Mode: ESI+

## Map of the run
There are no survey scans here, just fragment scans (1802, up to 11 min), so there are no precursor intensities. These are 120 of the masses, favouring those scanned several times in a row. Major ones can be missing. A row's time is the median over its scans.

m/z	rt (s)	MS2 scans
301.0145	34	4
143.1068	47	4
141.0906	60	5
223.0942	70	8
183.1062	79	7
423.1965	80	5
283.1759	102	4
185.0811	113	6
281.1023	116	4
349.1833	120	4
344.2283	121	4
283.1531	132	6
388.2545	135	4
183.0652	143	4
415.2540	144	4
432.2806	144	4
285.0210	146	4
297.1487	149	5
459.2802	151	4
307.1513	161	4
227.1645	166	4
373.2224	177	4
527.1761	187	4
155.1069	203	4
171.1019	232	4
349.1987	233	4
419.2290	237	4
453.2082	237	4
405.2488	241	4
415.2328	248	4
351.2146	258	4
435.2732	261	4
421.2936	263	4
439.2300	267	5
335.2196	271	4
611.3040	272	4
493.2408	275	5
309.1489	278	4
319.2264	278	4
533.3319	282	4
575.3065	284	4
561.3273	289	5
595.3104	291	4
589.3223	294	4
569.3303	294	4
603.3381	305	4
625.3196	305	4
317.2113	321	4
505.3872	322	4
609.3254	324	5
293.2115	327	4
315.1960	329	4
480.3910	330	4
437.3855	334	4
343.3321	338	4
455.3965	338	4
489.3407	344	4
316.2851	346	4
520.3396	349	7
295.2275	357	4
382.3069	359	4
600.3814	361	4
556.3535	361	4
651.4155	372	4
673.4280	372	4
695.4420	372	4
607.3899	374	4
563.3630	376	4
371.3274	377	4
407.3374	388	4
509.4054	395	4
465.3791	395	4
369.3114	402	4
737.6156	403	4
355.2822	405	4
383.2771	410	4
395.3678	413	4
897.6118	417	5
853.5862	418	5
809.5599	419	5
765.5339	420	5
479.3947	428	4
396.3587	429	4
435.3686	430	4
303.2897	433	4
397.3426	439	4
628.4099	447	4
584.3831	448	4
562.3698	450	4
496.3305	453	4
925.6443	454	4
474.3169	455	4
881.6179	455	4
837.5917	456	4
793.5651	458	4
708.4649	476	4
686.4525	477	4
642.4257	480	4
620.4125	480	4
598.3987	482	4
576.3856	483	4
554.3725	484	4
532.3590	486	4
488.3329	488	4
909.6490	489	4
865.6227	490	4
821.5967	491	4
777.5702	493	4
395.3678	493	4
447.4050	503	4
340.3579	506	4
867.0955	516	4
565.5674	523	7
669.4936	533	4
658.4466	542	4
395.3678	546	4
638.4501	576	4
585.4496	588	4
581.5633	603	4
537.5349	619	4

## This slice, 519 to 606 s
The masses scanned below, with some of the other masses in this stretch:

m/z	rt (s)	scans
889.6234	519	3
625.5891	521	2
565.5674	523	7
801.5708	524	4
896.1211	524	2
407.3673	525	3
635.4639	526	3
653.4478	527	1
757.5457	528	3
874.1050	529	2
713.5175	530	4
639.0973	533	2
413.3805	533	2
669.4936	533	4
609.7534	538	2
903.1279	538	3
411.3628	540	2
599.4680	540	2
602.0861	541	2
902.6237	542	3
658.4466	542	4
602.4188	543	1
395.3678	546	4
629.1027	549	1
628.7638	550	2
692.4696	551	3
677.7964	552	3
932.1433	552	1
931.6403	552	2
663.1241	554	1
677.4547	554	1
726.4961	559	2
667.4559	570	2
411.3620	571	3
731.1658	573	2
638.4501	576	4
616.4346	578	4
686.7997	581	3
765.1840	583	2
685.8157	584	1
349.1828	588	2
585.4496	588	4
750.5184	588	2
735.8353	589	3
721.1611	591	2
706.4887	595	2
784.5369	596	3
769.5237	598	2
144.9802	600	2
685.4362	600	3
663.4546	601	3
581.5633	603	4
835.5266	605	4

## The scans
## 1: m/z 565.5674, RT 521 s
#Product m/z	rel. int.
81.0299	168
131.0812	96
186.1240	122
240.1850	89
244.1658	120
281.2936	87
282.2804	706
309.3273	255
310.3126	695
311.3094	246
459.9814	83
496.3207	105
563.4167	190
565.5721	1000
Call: Low-mass fragments fit 131.0812 C5H11N2O2+. Formula: undetermined. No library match.

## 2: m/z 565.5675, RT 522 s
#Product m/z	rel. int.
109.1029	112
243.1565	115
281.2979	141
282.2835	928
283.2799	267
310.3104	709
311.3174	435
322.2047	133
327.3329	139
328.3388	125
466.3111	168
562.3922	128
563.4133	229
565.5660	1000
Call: Composition C36H73N2O2+; not identified further. A better scan would help confirm this. Much of the strong signal is not assigned to this ion.

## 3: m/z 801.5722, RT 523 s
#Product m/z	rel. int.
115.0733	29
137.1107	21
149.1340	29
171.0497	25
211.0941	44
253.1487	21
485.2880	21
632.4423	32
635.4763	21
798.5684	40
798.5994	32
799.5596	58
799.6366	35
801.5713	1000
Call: Ion formula probably C42H82NaO12+. A better scan would help confirm this.

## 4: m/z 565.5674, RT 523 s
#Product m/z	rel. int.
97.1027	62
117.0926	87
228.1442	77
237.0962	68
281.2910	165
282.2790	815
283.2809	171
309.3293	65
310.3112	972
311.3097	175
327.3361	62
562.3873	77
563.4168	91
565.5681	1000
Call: C36H73N2O2+; most likely C36H72N2O2 as [M+H]+. No structure assigned. Estimated probability 0.76.
Structure candidates for C36H72N2O2 [M+H]+, most likely first: N-[2-(hexadecanoylamino)ethyl]octadecanamide, CCCCCCCCCCCCCCCCCC(=O)NCCNC(=O)CCCCCCCCCCCCCCC (0.22) | N-[4-(hexadecanoylamino)butyl]hexadecanamide, CCCCCCCCCCCCCCCC(=O)NCCCCNC(=O)CCCCCCCCCCCCCCC (0.09) | other (0.69)
Peak assignments: 282.2790: C18H36NO+ | 310.3112: C20H40NO+ | 327.3361: C20H43N2O+ | 565.5681: C36H73N2O2+ (precursor)

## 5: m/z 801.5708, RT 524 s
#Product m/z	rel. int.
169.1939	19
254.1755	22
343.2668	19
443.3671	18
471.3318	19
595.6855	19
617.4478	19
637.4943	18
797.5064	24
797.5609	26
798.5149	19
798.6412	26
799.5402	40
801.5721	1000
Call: Ion formula probably C42H82NaO12+. A better scan would help confirm this.

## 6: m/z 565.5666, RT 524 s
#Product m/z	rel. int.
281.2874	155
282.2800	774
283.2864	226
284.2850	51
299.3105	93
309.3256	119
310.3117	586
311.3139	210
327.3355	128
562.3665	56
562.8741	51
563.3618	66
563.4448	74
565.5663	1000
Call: Composition C36H73N2O2+; not identified further. A better scan would help confirm this.

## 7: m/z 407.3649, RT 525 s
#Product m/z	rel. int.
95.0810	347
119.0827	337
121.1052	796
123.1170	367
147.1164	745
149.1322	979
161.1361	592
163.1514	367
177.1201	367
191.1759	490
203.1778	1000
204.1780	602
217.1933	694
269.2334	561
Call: Low-mass fragments fit 149.1322 C11H17+, 147.1164 C11H15+, 123.1170 C9H15+. Formula: undetermined. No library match.

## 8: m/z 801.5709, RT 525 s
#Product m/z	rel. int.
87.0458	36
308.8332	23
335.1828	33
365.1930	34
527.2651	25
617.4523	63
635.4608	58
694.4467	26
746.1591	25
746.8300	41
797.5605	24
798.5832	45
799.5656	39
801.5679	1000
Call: Ion formula probably C42H82NaO12+. A better scan would help confirm this.

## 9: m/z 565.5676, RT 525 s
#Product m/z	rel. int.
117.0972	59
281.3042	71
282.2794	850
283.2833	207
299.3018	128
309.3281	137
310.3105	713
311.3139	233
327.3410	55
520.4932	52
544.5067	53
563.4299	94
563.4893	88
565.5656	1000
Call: Ion formula probably C36H73N2O2+. Estimated probability 0.55.
Structure candidates for C36H72N2O2 [M+H]+, most likely first: N-[2-(hexadecanoylamino)ethyl]octadecanamide, CCCCCCCCCCCCCCCCCC(=O)NCCNC(=O)CCCCCCCCCCCCCCC (0.21) | N-[4-(hexadecanoylamino)butyl]hexadecanamide, CCCCCCCCCCCCCCCC(=O)NCCCCNC(=O)CCCCCCCCCCCCCCC (0.05) | other (0.74)
Peak assignments: 282.2794: C18H36NO+ | 310.3105: C20H40NO+ | 565.5656: C36H73N2O2+ (precursor)

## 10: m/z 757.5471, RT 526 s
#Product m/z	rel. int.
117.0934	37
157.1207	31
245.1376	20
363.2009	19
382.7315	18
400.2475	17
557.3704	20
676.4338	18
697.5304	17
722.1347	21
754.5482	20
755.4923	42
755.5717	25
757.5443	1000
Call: Ion formula probably C40H78NaO11+. This ion alone may not settle the call.

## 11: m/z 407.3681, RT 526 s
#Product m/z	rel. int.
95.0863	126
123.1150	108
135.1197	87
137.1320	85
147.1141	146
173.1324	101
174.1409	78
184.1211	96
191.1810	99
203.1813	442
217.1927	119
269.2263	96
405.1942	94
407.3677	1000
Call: Composition C30H47+; not identified further. A better scan would help confirm this.

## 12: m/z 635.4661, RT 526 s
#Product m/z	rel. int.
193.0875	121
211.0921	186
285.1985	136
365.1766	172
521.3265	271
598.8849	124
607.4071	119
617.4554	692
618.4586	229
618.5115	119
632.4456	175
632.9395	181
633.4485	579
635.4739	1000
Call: Losses from the precursor: H2O to 617.4554. Formula: undetermined. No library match.

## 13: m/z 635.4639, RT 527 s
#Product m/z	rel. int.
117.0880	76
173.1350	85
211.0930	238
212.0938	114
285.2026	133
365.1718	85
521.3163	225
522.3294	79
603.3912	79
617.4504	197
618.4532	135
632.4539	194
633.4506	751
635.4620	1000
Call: Ion formula probably C41H63O5+. A better scan would help confirm this.

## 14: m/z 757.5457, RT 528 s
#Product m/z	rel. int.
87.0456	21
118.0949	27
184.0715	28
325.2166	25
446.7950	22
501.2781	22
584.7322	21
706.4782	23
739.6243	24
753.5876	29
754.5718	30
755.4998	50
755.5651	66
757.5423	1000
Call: Formula: undetermined. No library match.

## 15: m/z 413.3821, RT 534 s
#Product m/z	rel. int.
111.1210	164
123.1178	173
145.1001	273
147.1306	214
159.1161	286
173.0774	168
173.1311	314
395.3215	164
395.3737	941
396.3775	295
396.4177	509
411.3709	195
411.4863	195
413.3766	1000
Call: Low-mass fragments fit 159.1161 C12H15+. Formula: undetermined. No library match.

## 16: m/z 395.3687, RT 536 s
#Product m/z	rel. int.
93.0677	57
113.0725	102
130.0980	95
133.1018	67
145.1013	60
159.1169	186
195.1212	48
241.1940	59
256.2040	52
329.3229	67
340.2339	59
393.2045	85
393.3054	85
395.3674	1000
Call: Ion formula probably C29H47+. A better scan would help confirm this.

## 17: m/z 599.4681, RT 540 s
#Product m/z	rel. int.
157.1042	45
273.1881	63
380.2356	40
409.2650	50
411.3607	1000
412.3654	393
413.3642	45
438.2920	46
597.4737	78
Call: Composition C38H63O5+; not identified further. A better scan would help confirm this. Estimated probability 0.92.
Peak assignments: 411.3607: C29H47O+

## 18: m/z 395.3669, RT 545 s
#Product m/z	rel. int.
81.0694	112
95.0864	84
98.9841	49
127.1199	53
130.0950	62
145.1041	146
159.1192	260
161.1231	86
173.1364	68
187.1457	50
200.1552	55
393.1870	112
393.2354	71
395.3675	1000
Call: Composition C29H47+; not identified further. A better scan would help confirm this.

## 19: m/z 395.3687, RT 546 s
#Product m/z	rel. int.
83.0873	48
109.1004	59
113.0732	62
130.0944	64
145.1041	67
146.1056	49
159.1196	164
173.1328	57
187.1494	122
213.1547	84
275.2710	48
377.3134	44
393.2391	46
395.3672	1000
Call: Ion formula probably C29H47+. A better scan would help confirm this.

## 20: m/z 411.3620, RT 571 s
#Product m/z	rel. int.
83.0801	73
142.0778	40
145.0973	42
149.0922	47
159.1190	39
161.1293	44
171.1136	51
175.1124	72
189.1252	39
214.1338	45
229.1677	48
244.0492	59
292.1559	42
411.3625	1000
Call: Ion formula probably C29H47O+. A better scan would help confirm this.

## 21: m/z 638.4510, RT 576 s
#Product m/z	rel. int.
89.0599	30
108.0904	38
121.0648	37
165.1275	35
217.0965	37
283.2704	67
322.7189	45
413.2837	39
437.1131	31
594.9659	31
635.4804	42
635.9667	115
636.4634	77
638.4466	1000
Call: Low-mass fragments fit 165.1275 C11H17O+, 121.0648 C8H9O+, 89.0599 C4H9O2+. Possible markers: 89.0599 (polyethylene glycol unit). Formula: undetermined. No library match.

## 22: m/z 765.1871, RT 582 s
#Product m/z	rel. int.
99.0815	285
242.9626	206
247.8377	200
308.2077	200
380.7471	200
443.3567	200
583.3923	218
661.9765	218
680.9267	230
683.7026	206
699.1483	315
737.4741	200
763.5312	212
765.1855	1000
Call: Ion formula probably C32H38NaO20+. A better scan would help confirm this.

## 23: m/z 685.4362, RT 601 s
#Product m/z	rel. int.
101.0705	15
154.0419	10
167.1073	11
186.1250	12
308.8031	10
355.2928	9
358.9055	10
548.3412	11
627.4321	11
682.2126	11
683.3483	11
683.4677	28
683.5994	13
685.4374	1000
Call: Composition C42H63NaO4P+; not identified further. This ion alone may not settle the call.

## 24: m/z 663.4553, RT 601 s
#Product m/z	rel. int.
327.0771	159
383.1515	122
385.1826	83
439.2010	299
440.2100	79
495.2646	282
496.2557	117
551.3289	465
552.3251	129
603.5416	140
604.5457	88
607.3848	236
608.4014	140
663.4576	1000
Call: Tentative formulas, best first: C42H64O4P+, score 0.14. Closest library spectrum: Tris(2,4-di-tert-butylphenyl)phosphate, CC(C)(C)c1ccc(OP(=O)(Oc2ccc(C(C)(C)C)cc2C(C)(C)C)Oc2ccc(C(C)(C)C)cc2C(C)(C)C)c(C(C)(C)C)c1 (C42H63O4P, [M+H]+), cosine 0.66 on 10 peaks; too weak to name it.

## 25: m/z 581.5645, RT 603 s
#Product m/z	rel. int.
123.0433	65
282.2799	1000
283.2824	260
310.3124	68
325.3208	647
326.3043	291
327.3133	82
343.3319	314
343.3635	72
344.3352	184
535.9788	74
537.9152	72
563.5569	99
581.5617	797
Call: [M+H]+ of C36H72N2O3; a weak lead is CCCCCCCCCCCCCCCC(=O)NCCN(CCO)C(=O)CCCCCCCCCCCCCCC or something close to it. Estimated probability 0.54.
Peak assignments: 123.0433: C7H7O2+ | 282.2799: C18H36NO+ | 325.3208: C20H41N2O+ | 326.3043: C20H40NO2+ | 343.3319: C20H43N2O2+ | 581.5617: C36H73N2O3+ (precursor)

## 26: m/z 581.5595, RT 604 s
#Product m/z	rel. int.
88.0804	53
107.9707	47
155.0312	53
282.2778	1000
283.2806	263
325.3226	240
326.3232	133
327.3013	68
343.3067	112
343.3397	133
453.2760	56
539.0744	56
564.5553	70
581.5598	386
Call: Composition C36H73N2O3+; not identified further. A better scan would help confirm this. Estimated probability 0.90.
Peak assignments: 282.2778: C18H36NO+ | 327.3013: C19H39N2O2+ | 581.5598: C36H73N2O3+ (precursor)

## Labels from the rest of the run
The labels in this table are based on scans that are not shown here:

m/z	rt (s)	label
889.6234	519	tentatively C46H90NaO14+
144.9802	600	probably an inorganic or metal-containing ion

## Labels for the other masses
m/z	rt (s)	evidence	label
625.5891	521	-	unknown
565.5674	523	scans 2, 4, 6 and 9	probably C36H72N2O2 [M+H]+
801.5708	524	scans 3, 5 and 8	tentatively C42H82NaO12+
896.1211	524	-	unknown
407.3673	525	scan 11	probably C30H47+
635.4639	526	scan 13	tentatively C41H63O5+
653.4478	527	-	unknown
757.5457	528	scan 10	tentatively C40H78NaO11+
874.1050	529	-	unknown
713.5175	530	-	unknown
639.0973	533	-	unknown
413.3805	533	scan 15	unknown
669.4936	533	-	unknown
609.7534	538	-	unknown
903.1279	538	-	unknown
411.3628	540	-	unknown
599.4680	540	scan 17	probably C38H63O5+
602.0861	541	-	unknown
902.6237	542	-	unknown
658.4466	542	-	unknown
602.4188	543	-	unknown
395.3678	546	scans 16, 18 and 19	tentatively C29H47+
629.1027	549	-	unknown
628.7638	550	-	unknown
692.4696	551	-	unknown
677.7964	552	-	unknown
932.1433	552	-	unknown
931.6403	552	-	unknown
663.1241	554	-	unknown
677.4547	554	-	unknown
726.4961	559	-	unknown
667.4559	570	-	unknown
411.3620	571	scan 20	tentatively C29H47O+
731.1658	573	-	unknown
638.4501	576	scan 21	unknown
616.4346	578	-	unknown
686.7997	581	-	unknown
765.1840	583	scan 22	tentatively C32H38NaO20+
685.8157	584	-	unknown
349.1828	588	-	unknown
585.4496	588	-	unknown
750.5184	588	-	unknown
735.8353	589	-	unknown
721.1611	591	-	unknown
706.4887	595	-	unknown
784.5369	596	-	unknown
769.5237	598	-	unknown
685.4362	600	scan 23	probably C42H63NaO4P+
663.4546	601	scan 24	unknown
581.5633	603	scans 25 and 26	tentatively CCCCCCCCCCCCCCCC(=O)NCCN(CCO)C(=O)CCCCCCCCCCCCCCC or an isomer, C36H72N2O3 [M+H]+, usually a lab contaminant
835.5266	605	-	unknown